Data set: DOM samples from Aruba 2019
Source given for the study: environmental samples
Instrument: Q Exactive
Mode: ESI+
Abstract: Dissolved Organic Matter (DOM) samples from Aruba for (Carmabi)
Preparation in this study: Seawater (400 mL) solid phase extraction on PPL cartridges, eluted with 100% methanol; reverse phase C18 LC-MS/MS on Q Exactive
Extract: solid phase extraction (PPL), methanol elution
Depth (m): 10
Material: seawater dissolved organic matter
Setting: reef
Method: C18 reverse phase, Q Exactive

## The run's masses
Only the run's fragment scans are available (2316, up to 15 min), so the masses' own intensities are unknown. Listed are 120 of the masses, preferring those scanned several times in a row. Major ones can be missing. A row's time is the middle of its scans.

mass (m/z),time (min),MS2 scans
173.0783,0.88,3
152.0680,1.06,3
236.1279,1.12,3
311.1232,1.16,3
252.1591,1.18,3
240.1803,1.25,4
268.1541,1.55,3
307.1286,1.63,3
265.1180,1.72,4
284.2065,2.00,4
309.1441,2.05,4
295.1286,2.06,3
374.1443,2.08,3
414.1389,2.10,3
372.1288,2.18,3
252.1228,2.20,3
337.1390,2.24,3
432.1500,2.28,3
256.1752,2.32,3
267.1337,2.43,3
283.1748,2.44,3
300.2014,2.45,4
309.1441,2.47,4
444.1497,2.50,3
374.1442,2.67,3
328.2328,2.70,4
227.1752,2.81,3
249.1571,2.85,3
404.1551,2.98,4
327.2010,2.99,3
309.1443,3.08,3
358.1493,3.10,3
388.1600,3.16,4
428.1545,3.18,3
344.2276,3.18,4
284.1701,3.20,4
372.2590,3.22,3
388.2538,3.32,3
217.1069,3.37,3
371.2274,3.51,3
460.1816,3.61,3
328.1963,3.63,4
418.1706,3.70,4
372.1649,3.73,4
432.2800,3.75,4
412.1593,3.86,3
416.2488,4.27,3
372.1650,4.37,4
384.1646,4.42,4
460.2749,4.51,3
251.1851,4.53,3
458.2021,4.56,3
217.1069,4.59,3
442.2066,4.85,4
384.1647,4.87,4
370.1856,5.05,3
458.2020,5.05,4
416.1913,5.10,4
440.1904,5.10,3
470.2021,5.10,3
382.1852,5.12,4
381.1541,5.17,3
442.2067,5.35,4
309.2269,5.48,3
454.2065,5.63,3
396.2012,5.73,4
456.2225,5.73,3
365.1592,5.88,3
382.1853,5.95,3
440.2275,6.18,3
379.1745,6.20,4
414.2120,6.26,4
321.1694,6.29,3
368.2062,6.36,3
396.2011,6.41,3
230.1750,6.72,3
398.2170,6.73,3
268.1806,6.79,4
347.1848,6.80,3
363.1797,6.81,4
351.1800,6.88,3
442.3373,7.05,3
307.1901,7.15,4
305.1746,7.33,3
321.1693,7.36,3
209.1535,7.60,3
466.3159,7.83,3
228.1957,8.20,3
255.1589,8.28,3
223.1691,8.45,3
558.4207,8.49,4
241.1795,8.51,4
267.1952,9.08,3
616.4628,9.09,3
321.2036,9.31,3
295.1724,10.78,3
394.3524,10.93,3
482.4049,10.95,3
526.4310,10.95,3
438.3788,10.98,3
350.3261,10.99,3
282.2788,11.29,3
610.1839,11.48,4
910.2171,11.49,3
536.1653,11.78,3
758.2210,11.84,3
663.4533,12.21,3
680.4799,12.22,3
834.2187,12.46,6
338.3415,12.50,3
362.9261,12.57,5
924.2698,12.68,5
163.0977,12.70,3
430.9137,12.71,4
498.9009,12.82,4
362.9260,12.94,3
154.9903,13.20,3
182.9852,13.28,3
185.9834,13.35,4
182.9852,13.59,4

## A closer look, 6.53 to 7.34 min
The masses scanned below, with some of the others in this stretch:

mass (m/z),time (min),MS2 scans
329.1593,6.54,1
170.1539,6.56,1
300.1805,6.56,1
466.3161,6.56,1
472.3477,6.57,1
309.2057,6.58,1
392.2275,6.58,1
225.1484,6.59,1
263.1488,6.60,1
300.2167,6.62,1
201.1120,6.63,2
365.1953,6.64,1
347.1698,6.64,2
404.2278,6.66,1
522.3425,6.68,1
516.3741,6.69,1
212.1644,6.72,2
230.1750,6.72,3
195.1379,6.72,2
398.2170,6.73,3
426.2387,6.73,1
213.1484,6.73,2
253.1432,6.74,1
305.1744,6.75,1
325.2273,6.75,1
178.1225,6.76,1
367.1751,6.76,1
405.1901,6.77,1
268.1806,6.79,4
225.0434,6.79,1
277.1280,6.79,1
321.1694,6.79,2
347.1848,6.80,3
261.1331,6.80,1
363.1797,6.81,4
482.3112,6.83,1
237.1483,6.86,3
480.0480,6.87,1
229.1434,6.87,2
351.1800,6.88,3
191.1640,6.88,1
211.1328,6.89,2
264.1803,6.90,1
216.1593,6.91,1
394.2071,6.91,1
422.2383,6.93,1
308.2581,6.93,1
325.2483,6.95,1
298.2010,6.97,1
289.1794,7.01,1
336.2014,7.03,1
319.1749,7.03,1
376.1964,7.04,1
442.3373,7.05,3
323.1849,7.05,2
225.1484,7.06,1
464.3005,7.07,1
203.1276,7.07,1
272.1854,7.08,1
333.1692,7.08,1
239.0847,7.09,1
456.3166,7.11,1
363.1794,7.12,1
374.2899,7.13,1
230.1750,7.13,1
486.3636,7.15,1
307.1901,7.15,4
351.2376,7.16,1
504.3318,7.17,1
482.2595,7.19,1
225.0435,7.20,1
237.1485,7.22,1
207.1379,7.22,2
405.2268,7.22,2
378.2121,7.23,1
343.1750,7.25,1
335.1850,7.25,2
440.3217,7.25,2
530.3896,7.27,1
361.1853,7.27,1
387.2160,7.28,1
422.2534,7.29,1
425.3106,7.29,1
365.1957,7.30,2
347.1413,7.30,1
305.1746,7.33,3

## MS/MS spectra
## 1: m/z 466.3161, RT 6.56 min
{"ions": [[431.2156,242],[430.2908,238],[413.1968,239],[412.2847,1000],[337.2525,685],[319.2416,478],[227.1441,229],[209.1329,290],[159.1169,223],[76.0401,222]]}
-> [M+H]+ of C26H43NO6, probably glycocholic acid, CC(CCC(=O)NCC(=O)O)C1CCC2C3C(O)CC4CC(O)CCC4(C)C3CC(O)C12C. Class: Steroids and steroid derivatives.
Peak assignments: 76.0401: C2H6NO2+; 159.1169: C12H15+; 209.1329: C16H17+; 227.1441: C16H19O+; 319.2416: C24H31+; 337.2525: C24H33O+; 412.2847: C26H38NO3+ (3 H2O lost)
Structure candidates for C26H43NO6 [M+H]+, most likely first: 0.73 glycocholic acid, CC(CCC(=O)NCC(=O)O)C1CCC2C3C(O)CC4CC(O)CCC4(C)C3CC(O)C12C; 0.03 CC(CCC(=O)NCC(=O)O)C1CCC2C3(O)CCC4CC(O)CCC4(C)C3CC(O)C12C; 0.24 something else

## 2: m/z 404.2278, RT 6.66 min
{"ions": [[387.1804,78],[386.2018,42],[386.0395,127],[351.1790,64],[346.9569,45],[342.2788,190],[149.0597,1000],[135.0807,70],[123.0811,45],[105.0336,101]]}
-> [M+NH4]+ of C19H30O8; a weak lead is O=C(OCCOCCOCCOCCOCCOCCO)c1ccccc1 or something close to it. Class: Benzene and substituted derivatives.
Peak assignments: 105.0336: C7H5O+; 123.0811: C8H11O+; 135.0807: C9H11O+; 149.0597: C9H9O2+
Structure candidates for C19H30O8 [M+NH4]+, most likely first: 0.38 O=C(OCCOCCOCCOCCOCCOCCO)c1ccccc1; 0.62 something else

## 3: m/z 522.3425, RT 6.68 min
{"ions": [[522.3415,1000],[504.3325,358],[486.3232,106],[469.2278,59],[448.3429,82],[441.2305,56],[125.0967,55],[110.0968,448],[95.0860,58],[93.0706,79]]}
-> Likely formula C29H47NO7 ([M+H]+, ion C29H48NO7+).
Peak assignments: 93.0706: C7H9+; 95.0860: C7H11+; 110.0968: C7H12N+; 125.0967: C8H13O+; 448.3429: C27H46NO4+ (C2H2O3 lost); 486.3232: C29H44NO5+ (2 H2O lost); 504.3325: C29H46NO6+ (H2O lost); 522.3415: C29H48NO7+ precursor

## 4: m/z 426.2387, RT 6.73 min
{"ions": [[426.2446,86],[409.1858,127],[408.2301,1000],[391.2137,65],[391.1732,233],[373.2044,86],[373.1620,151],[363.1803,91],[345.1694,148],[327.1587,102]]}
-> Tentative formulas, best first: C22H37NO5P+, score 0.60. The first would be C22H36NO5P as [M+H]+. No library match.

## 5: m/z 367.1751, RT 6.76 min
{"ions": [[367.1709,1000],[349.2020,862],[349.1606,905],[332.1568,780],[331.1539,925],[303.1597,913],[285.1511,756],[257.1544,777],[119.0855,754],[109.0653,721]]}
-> Tentative composition C19H27O7+.
Peak assignments: 109.0653: C7H9O+; 119.0855: C9H11+; 257.1544: C17H21O2+ (C2H6O5 lost); 303.1597: C18H23O4+ (CH2O2 + H2O lost); 331.1539: C19H23O5+ (2 H2O lost)

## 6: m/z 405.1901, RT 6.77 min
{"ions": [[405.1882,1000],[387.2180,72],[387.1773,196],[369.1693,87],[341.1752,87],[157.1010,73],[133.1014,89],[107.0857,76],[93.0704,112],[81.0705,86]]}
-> Neutral losses: 2 H2O to 369.1693, CH2O2 + H2O to 341.1752. Fragments with one fitting formula: 157.1010 C12H13+, 133.1014 C10H13+, 107.0857 C8H11+, 93.0704 C7H9+. No formula scored well. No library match.

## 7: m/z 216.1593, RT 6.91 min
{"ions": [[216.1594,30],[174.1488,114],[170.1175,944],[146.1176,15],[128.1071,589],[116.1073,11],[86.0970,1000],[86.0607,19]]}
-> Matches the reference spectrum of Ethyl 3-(N-butylacetamido)propionate. Formula C11H21NO3, ion [M+H]+, structure CCCCN(CCC(=O)OCC)C(C)=O.
Peak assignments: 86.0970: C5H12N+ (C6H10O3 lost); 116.1073: C6H14NO+ (C5H8O2 lost); 128.1071: C7H14NO+ (C4H8O2 lost); 170.1175: C9H16NO2+ (C2H6O lost); 174.1488: C9H20NO2+ (C2H2O lost); 216.1594: C11H22NO3+ precursor

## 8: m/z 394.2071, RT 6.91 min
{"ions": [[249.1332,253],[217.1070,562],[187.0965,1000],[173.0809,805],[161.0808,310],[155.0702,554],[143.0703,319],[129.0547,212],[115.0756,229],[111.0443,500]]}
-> Likely formula C17H28O9 ([M+NH4]+, ion C17H32NO9+). Class: Carboxylic acids and derivatives.
Peak assignments: 111.0443: C6H7O2+; 115.0756: C6H11O2+; 129.0547: C6H9O3+; 143.0703: C7H11O3+; 155.0702: C8H11O3+; 161.0808: C7H13O4+; 173.0809: C8H13O4+; 187.0965: C9H15O4+; 217.1070: C10H17O5+ (C7H15NO4 lost); 249.1332: C11H21O6+ (C6H11NO3 lost)
Structure candidates for C17H28O9 [M+NH4]+, most likely first: 0.14 COC(=O)CCCCC(=O)OCCOCCOC(=O)CCCCC(=O)O (in silico); 0.86 something else

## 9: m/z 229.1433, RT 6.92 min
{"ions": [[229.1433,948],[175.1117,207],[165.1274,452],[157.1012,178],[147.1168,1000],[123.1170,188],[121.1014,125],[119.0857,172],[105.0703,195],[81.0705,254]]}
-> [M+H]+ of C12H20O4. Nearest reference: FA 12:2;O2; the fit is partial.
Peak assignments: 81.0705: C6H9+ (C6H12O4 lost); 105.0703: C8H9+; 119.0857: C9H11+; 121.1014: C9H13+ (C3H8O4 lost); 123.1170: C9H15+ (C3H6O4 lost); 147.1168: C11H15+; 157.1012: C12H13+; 165.1274: C11H17O+ (CH2O2 + H2O lost); 175.1117: C12H15O+ (3 H2O lost); 229.1433: C12H21O4+ precursor

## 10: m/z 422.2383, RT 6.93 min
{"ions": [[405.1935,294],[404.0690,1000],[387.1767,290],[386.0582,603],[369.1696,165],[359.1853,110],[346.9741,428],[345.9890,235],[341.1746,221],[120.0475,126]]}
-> No formula scored well. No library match.

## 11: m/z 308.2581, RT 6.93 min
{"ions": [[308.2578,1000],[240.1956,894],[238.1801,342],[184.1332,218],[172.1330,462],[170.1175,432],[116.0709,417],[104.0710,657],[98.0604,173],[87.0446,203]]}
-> Composition C19H34NO2+; not identified further.
Peak assignments: 87.0446: C4H7O2+; 98.0604: C5H8NO+; 104.0710: C4H10NO2+; 116.0709: C5H10NO2+ (C14H24 lost); 170.1175: C9H16NO2+ (C10H18 lost); 172.1330: C9H18NO2+ (C10H16 lost); 184.1332: C10H18NO2+ (C9H16 lost); 238.1801: C14H24NO2+ (C5H10 lost); 240.1956: C14H26NO2+ (C5H8 lost); 308.2578: C19H34NO2+ precursor

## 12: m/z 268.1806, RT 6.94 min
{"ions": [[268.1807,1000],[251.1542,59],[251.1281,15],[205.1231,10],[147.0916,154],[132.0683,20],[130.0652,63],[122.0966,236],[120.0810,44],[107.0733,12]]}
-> Likely formula C17H21N3 ([M+H]+, ion C17H22N3+). Class: Benzene and substituted derivatives.
Peak assignments: 120.0810: C8H10N+ (C9H12N2 lost); 122.0966: C8H12N+ (C9H10N2 lost); 130.0652: C9H8N+ (C8H14N2 lost); 147.0916: C9H11N2+ (C8H11N lost); 251.1542: C17H19N2+ (NH3 lost); 268.1807: C17H22N3+ precursor

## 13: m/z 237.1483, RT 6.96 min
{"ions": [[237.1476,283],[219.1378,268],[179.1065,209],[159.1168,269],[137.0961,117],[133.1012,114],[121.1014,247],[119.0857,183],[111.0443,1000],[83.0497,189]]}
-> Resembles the [M+H]+ spectrum of 7-methylidene-10-oxo-4-propan-2-ylundec-5-enoic acid (C=C(C=CC(CCC(=O)O)C(C)C)CCC(C)=O, m/z 253.1798); the precursor differs by -CH4. 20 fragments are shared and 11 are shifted. That gives C14H20O3 ([M+H]+). The link is tentative.
Peak assignments: 111.0443: C6H7O2+ (C8H14O lost); 119.0857: C9H11+ (C5H10O3 lost); 121.1014: C9H13+ (C5H8O3 lost); 133.1012: C10H13+ (C4H8O3 lost); 137.0961: C9H13O+ (C5H8O2 lost); 159.1168: C12H15+ (C2H6O3 lost); 179.1065: C11H15O2+ (C3H6O lost); 219.1378: C14H19O2+ (H2O lost); 237.1476: C14H21O3+ precursor

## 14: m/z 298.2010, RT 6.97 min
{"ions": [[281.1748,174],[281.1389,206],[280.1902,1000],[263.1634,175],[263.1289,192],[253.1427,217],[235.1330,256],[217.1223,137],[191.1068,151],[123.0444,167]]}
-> Composition C16H28NO4+; not identified further.
Peak assignments: 123.0444: C7H7O2+ (C9H21NO2 lost); 217.1223: C14H17O2+; 235.1330: C14H19O3+; 253.1427: C14H21O4+ (C2H7N lost); 280.1902: C16H26NO3+ (H2O lost); 281.1748: C16H25O4+ (NH3 lost)

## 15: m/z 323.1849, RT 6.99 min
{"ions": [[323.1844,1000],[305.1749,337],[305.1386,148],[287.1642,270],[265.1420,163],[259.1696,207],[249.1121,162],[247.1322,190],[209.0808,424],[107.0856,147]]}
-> Composition C18H27O5+; not identified further.
Peak assignments: 107.0856: C8H11+; 209.0808: C11H13O4+ (C7H14O lost); 247.1322: C15H19O3+ (C3H8O2 lost); 249.1121: C14H17O4+ (C4H10O lost); 259.1696: C17H23O2+ (CH2O2 + H2O lost); 287.1642: C18H23O3+ (2 H2O lost); 305.1749: C18H25O4+ (H2O lost); 323.1844: C18H27O5+ precursor

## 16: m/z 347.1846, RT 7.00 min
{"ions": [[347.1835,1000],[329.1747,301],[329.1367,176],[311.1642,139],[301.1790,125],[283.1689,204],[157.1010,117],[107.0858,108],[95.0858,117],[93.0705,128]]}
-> Composition C20H27O5+; not identified further.
Peak assignments: 93.0705: C7H9+; 95.0858: C7H11+; 107.0858: C8H11+; 157.1010: C12H13+ (C8H14O5 lost); 283.1689: C19H23O2+ (CH2O2 + H2O lost); 311.1642: C20H23O3+ (2 H2O lost); 329.1747: C20H25O4+ (H2O lost); 347.1835: C20H27O5+ precursor

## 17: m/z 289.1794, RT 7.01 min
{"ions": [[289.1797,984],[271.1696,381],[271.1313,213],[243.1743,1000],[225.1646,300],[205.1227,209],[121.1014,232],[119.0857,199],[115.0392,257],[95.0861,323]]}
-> Composition C18H25O3+; not identified further.
Peak assignments: 95.0861: C7H11+ (C11H14O3 lost); 115.0392: C5H7O3+ (C13H18 lost); 119.0857: C9H11+ (C9H14O3 lost); 121.1014: C9H13+ (C9H12O3 lost); 205.1227: C13H17O2+ (C5H8O lost); 225.1646: C17H21+ (CH2O2 + H2O lost); 243.1743: C17H23O+ (CH2O2 lost); 271.1696: C18H23O2+ (H2O lost); 289.1797: C18H25O3+ precursor

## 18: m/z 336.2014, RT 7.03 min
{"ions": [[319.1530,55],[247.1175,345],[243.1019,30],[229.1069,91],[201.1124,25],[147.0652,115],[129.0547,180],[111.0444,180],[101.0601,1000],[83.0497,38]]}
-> Likely formula C15H26O7 ([M+NH4]+, ion C15H30NO7+).
Peak assignments: 101.0601: C5H9O2+; 111.0444: C6H7O2+; 129.0547: C6H9O3+; 147.0652: C6H11O4+ (C9H19NO3 lost); 247.1175: C11H19O6+ (C4H11NO lost)
Structure candidates for C15H26O7 [M+NH4]+, most likely first: 0.21 5-[6-(4-hydroxybutoxy)-6-oxohexanoyl]oxypentanoic acid, O=C(O)CCCCOC(=O)CCCCC(=O)OCCCCO; 0.79 something else

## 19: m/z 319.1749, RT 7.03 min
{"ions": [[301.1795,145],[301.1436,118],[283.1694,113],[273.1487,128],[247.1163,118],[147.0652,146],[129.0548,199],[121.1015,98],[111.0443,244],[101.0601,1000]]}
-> Elutes with scan 18, and the two masses fit one molecule, C15H26O7, as [M+NH4]+ there and [M+H]+ here. The ion is then C15H27O7+.
Peak assignments: 101.0601: C5H9O2+; 111.0443: C6H7O2+; 121.1015: C9H13+ (C6H14O7 lost); 129.0548: C6H9O3+ (C9H18O4 lost); 147.0652: C6H11O4+ (C9H16O3 lost)

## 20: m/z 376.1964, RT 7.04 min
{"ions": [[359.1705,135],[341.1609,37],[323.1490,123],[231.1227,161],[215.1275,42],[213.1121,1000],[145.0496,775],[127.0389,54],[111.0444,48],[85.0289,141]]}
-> Likely formula C17H26O8 ([M+NH4]+, ion C17H30NO8+).
Peak assignments: 85.0289: C4H5O2+; 111.0444: C6H7O2+; 127.0389: C6H7O3+; 145.0496: C6H9O4+; 213.1121: C11H17O4+ (C6H13NO4 lost); 215.1275: C11H19O4+ (C6H11NO4 lost); 231.1227: C11H19O5+ (C6H11NO3 lost); 323.1490: C17H23O6+ (2 H2O + NH3 lost); 359.1705: C17H27O8+ (NH3 lost)

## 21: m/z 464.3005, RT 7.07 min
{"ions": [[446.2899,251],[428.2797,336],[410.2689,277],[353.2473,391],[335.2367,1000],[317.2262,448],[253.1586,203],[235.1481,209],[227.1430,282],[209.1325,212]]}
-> Level 3: related to the [M+H]+ ion of glycocholic acid, CC(CCC(=O)NCC(=O)O)C1CCC2C3C(O)CC4CC(O)CCC4(C)C3CC(O)C12C, with -H2 (-2.0157 Da). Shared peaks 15, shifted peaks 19. So [M+H]+ of C26H41NO6. Reads as two fewer hydrogens (one more ring or double bond). The formula is firmer than the structure.
Peak assignments: 209.1325: C16H17+; 227.1430: C16H19O+; 235.1481: C18H19+; 253.1586: C18H21O+; 317.2262: C24H29+; 335.2367: C24H31O+; 353.2473: C24H33O2+; 410.2689: C26H36NO3+ (3 H2O lost); 428.2797: C26H38NO4+ (2 H2O lost); 446.2899: C26H40NO5+ (H2O lost)

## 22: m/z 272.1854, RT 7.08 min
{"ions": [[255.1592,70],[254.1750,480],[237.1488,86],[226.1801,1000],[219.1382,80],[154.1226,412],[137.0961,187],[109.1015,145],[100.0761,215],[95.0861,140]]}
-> Likely formula C14H25NO4 ([M+H]+, ion C14H26NO4+).
Peak assignments: 95.0861: C7H11+ (C7H15NO4 lost); 100.0761: C5H10NO+ (C9H16O3 lost); 109.1015: C8H13+ (C6H13NO4 lost); 137.0961: C9H13O+ (C5H13NO3 lost); 154.1226: C9H16NO+ (C5H10O3 lost); 219.1382: C14H19O2+ (2 H2O + NH3 lost); 226.1801: C13H24NO2+ (CH2O2 lost); 237.1488: C14H21O3+ (H2O + NH3 lost); 254.1750: C14H24NO3+ (H2O lost); 255.1592: C14H23O4+ (NH3 lost)

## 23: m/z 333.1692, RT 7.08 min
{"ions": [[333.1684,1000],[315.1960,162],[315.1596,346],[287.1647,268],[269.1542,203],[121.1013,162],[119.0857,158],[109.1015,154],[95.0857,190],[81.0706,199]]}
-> Composition C19H25O5+; not identified further.
Peak assignments: 81.0706: C6H9+; 95.0857: C7H11+; 109.1015: C8H13+; 119.0857: C9H11+; 121.1013: C9H13+; 269.1542: C18H21O2+ (CH2O2 + H2O lost); 287.1647: C18H23O3+ (CH2O2 lost); 315.1596: C19H23O4+ (H2O lost); 333.1684: C19H25O5+ precursor

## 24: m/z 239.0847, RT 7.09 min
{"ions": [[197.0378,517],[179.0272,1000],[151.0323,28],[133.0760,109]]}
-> Likely formula C11H14N2O2S ([M+H]+, ion C11H15N2O2S+).
Peak assignments: 133.0760: C8H9N2+ (C3H6O2S lost); 179.0272: C8H7N2OS+ (C3H8O lost); 197.0378: C8H9N2O2S+ (C3H6 lost)
Structure candidates for C11H14N2O2S [M+H]+, most likely first: 0.13 1-methyl-2-propan-2-ylsulfonylbenzimidazole, CC(C)S(=O)(=O)c1nc2ccccc2n1C; 0.06 6-methyl-2-propan-2-ylsulfonyl-1H-benzimidazole, Cc1ccc2nc(S(=O)(=O)C(C)C)[nH]c2c1; 0.81 something else

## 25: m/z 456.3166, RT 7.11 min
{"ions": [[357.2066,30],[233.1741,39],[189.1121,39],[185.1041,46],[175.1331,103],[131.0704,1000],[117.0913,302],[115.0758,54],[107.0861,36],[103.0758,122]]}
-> Likely formula C21H42O9 ([M+NH4]+, ion C21H46NO9+). Class: Organooxygen compounds.
Peak assignments: 103.0758: C5H11O2+; 115.0758: C6H11O2+; 117.0913: C6H13O2+; 131.0704: C6H11O3+; 175.1331: C9H19O3+
Structure candidates for C21H42O9 [M+NH4]+, most likely first: 0.19 CC(O)COC(C)COC(C)COC(C)COC(C)COC(C)COC(C)C(=O)O (in silico); 0.08 CC(O)COC(C)COC(C)COC(C)COC(C)COC(C)COCCC(=O)O; 0.73 something else

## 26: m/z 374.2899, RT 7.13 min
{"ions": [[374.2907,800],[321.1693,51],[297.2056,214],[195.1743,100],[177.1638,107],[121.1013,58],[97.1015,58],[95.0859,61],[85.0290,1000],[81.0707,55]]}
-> acylcarnitine; CAR 13:0;O; C20H39NO5; [M+H]+. The places of the oxygens and of any double bond are not determined.
Peak assignments: 81.0707: C6H9+; 85.0290: C4H5O2+; 95.0859: C7H11+; 97.1015: C7H13+; 121.1013: C9H13+; 177.1638: C13H21+; 195.1743: C13H23O+ (C7H17NO4 lost); 297.2056: C17H29O4+; 374.2907: C20H40NO5+ precursor

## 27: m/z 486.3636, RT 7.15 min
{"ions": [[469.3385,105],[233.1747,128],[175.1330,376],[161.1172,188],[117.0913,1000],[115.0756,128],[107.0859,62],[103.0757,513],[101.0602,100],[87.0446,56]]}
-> Likely formula C23H48O9 ([M+NH4]+, ion C23H52NO9+).
Peak assignments: 87.0446: C4H7O2+; 101.0602: C5H9O2+; 103.0757: C5H11O2+; 107.0859: C8H11+; 115.0756: C6H11O2+; 117.0913: C6H13O2+; 161.1172: C8H17O3+; 175.1330: C9H19O3+; 233.1747: C12H25O4+; 469.3385: C23H49O9+ (NH3 lost)
Structure candidates for C23H48O9 [M+NH4]+, most likely first: 0.06 CC(O)COC(C)COC(C)COC(C)COC(C)COC(C)COC(C)COCCO (in silico); 0.05 CC(CO)OCC(C)OCC(C)OCC(C)OCC(C)OCC(C)OCC(C)OCCO (in silico); 0.89 something else

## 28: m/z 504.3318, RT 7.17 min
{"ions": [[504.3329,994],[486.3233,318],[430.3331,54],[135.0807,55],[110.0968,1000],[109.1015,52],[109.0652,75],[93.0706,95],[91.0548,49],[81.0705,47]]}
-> Composition C29H46NO6+; not identified further.
Peak assignments: 81.0705: C6H9+; 91.0548: C7H7+; 93.0706: C7H9+; 109.0652: C7H9O+; 109.1015: C8H13+; 110.0968: C7H12N+; 135.0807: C9H11O+; 430.3331: C27H44NO3+ (C2H2O3 lost); 504.3329: C29H46NO6+ precursor

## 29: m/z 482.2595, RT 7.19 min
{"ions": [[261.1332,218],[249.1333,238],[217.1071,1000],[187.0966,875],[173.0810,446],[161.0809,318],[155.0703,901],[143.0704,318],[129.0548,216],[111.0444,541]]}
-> Likely formula C21H36O11 ([M+NH4]+, ion C21H40NO11+).
Peak assignments: 111.0444: C6H7O2+; 129.0548: C6H9O3+; 143.0704: C7H11O3+; 155.0703: C8H11O3+; 161.0809: C7H13O4+; 173.0810: C8H13O4+; 187.0966: C9H15O4+; 217.1071: C10H17O5+; 249.1333: C11H21O6+; 261.1332: C12H21O6+

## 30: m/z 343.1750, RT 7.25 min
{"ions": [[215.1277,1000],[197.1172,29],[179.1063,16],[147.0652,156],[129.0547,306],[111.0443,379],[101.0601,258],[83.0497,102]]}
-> Composition C17H27O7+; not identified further.
Peak assignments: 83.0497: C5H7O+; 101.0601: C5H9O2+; 111.0443: C6H7O2+; 129.0547: C6H9O3+; 147.0652: C6H11O4+ (C11H16O3 lost); 215.1277: C11H19O4+ (C6H8O3 lost)

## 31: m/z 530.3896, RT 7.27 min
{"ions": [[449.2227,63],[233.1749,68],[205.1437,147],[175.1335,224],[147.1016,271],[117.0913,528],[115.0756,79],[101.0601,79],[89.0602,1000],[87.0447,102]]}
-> Likely formula C25H52O10 ([M+NH4]+, ion C25H56NO10+). Class: Organooxygen compounds.
Peak assignments: 87.0447: C4H7O2+; 89.0602: C4H9O2+; 101.0601: C5H9O2+; 115.0756: C6H11O2+; 117.0913: C6H13O2+; 147.1016: C7H15O3+; 175.1335: C9H19O3+; 205.1437: C10H21O4+; 233.1749: C12H25O4+
Structure candidates for C25H52O10 [M+NH4]+, most likely first: 0.16 CC(CO)OCC(C)OCC(C)OCC(C)OCC(C)OCC(C)OCC(C)OCCOCCO (in silico); 0.03 CC(O)COC(C)COC(C)COC(C)COC(C)COC(C)COC(C)COCCOCCO (in silico); 0.81 something else

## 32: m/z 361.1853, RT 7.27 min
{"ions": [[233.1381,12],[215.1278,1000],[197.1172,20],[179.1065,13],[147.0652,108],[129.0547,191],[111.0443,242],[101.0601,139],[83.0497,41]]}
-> Composition C17H29O8+; not identified further. Class: Carboxylic acids and derivatives.
Peak assignments: 83.0497: C5H7O+; 101.0601: C5H9O2+; 111.0443: C6H7O2+; 129.0547: C6H9O3+; 147.0652: C6H11O4+; 215.1278: C11H19O4+ (C6H10O4 lost)

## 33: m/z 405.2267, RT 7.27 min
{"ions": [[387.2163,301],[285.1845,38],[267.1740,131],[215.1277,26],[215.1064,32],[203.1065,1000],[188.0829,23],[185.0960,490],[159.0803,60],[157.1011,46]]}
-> Composition C23H33O6+; not identified further.
Peak assignments: 157.1011: C12H13+; 159.0803: C11H11O+; 185.0960: C13H13O+; 203.1065: C13H15O2+; 267.1740: C19H23O+ (C4H10O5 lost); 387.2163: C23H31O5+ (H2O lost)

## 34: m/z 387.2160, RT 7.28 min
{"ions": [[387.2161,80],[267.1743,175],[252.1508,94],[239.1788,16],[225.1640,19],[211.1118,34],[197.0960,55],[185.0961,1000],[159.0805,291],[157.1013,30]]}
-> Composition C23H31O5+; not identified further.
Peak assignments: 159.0805: C11H11O+; 185.0961: C13H13O+; 197.0960: C14H13O+ (C9H18O4 lost); 267.1743: C19H23O+ (C4H8O4 lost); 387.2161: C23H31O5+ precursor

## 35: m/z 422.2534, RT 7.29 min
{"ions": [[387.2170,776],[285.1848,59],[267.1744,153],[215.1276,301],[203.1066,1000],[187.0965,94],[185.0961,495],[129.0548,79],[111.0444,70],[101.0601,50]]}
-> Tentative composition C23H36NO6+.
Peak assignments: 101.0601: C5H9O2+; 111.0444: C6H7O2+; 129.0548: C6H9O3+; 185.0961: C13H13O+; 187.0965: C9H15O4+; 203.1066: C13H15O2+; 215.1276: C11H19O4+; 285.1848: C19H25O2+ (C4H11NO4 lost); 387.2170: C23H31O5+ (H2O + NH3 lost)

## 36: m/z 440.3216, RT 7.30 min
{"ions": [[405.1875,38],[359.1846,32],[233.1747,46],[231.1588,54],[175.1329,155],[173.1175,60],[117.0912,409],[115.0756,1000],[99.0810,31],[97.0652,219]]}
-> Likely formula C21H42O8 ([M+NH4]+, ion C21H46NO8+). Class: Organooxygen compounds.
Peak assignments: 97.0652: C6H9O+; 115.0756: C6H11O2+; 117.0912: C6H13O2+; 173.1175: C9H17O3+; 175.1329: C9H19O3+; 231.1588: C12H23O4+; 233.1747: C12H25O4+
Structure candidates for C21H42O8 [M+NH4]+, most likely first: 0.13 CC(O)COC(C)COC(C)COC(C)COC(C)COC(C)COCC1CO1 (in silico); 0.87 something else

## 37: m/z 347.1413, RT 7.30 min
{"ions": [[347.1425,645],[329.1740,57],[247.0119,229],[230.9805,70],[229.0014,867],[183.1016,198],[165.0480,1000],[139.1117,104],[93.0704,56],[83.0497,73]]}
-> Fragments with one fitting formula: 139.1117 C9H15O+, 93.0704 C7H9+, 83.0497 C5H7O+. No formula scored well. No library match.

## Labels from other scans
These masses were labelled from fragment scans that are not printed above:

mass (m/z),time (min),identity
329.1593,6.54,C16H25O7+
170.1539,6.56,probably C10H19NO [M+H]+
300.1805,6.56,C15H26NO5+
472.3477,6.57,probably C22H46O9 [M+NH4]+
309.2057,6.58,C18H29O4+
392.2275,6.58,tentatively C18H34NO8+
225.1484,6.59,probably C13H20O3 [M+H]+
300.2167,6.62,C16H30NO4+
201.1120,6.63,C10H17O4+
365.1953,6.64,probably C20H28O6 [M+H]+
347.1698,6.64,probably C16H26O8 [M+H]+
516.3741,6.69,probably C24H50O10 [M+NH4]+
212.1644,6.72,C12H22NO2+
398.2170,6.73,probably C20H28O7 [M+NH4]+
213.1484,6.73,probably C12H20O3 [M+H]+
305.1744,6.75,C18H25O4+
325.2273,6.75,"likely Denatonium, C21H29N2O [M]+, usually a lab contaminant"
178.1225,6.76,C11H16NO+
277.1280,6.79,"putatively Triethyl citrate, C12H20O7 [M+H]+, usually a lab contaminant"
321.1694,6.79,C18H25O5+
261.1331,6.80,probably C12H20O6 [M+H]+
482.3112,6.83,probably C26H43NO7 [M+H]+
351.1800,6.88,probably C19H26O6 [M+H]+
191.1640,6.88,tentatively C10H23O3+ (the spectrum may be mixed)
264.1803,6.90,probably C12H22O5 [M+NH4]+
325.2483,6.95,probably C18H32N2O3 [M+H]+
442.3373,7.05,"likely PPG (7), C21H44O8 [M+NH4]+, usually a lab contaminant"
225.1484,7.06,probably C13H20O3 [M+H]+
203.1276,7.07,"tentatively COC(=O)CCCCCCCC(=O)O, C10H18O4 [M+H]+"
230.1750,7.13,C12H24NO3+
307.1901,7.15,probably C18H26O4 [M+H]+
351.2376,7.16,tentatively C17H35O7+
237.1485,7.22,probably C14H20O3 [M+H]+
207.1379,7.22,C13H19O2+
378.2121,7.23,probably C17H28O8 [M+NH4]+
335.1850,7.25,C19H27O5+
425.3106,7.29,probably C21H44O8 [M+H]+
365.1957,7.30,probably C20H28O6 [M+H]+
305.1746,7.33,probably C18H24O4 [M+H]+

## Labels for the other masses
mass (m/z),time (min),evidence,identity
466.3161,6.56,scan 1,"likely glycocholic acid, C26H43NO6 [M+H]+"
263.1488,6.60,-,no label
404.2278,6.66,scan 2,"tentatively O=C(OCCOCCOCCOCCOCCOCCO)c1ccccc1 or an isomer, C19H30O8 [M+NH4]+, usually a lab contaminant"
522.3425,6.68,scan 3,probably C29H47NO7 [M+H]+
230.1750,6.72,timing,probably [M+NH4]+ of the molecule that gives 213.1484 (C12H20O3)
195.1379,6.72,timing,probably [M+H-H2O]+ of the molecule that gives 213.1484 (C12H20O3)
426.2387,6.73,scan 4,no label
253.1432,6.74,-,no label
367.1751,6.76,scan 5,tentatively C19H27O7+
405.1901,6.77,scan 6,no label
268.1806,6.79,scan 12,probably C17H21N3 [M+H]+
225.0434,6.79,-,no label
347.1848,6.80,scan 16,C20H27O5+
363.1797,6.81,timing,probably [M+H-H2O]+ of the molecule that gives 398.2170 (C20H28O7)
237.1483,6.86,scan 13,probably C14H20O3 [M+H]+
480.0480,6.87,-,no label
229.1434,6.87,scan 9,"tentatively FA 12:2;O2 or an isomer, C12H20O4 [M+H]+"
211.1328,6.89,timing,probably [M+H-H2O]+ of the molecule that gives 229.1434 (tentatively FA 12:2;O2 or an isomer)
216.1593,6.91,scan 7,"putatively Ethyl 3-(N-butylacetamido)propionate, C11H21NO3 [M+H]+"
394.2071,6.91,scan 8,probably C17H28O9 [M+NH4]+
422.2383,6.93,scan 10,no label
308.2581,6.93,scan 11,C19H34NO2+
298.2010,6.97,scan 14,C16H28NO4+
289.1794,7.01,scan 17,C18H25O3+
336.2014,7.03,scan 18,probably C15H26O7 [M+NH4]+
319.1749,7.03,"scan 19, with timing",probably [M+H]+ of the molecule that gives 336.2014 (C15H26O7)
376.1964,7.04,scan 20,probably C17H26O8 [M+NH4]+
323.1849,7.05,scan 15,C18H27O5+
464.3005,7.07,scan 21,probably C26H41NO6 [M+H]+
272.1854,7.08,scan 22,probably C14H25NO4 [M+H]+
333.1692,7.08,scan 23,C19H25O5+
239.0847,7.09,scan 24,probably C11H14N2O2S [M+H]+
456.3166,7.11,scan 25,probably C21H42O9 [M+NH4]+
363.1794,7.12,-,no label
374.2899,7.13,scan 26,"CAR 13:0;O, C20H39NO5 [M+H]+"
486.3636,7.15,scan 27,probably C23H48O9 [M+NH4]+
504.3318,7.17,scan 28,C29H46NO6+
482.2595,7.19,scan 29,probably C21H36O11 [M+NH4]+
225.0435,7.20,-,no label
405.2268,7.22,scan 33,C23H33O6+
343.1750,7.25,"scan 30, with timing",probably [M+H-H2O]+ of the molecule that gives 378.2121 (C17H28O8)
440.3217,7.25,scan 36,probably C21H42O8 [M+NH4]+
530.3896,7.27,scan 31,probably C25H52O10 [M+NH4]+
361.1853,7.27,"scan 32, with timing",probably [M+H]+ of the molecule that gives 378.2121 (C17H28O8)
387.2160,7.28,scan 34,C23H31O5+
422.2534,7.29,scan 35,tentatively C23H36NO6+
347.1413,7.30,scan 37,no label

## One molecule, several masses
- At 6.73 min, 2 masses probably come from one molecule, C20H28O7: 398.2170 [M+NH4]+ and 363.1797 [M+H-H2O]+.
- At 6.73 min, 3 masses probably come from one molecule, C12H20O3: 213.1484 [M+H]+, 230.1750 [M+NH4]+ and 195.1379 [M+H-H2O]+.
- At 6.87 min, 2 masses probably come from one molecule, tentatively FA 12:2;O2 or an isomer (C12H20O4): 229.1434 [M+H]+ and 211.1328 [M+H-H2O]+.
- At 7.03 min, 2 masses probably come from one molecule, C15H26O7: 336.2014 [M+NH4]+ and 319.1749 [M+H]+.
- At 7.23 min, 3 masses probably come from one molecule, C17H28O8: 378.2121 [M+NH4]+, 361.1853 [M+H]+ and 343.1750 [M+H-H2O]+.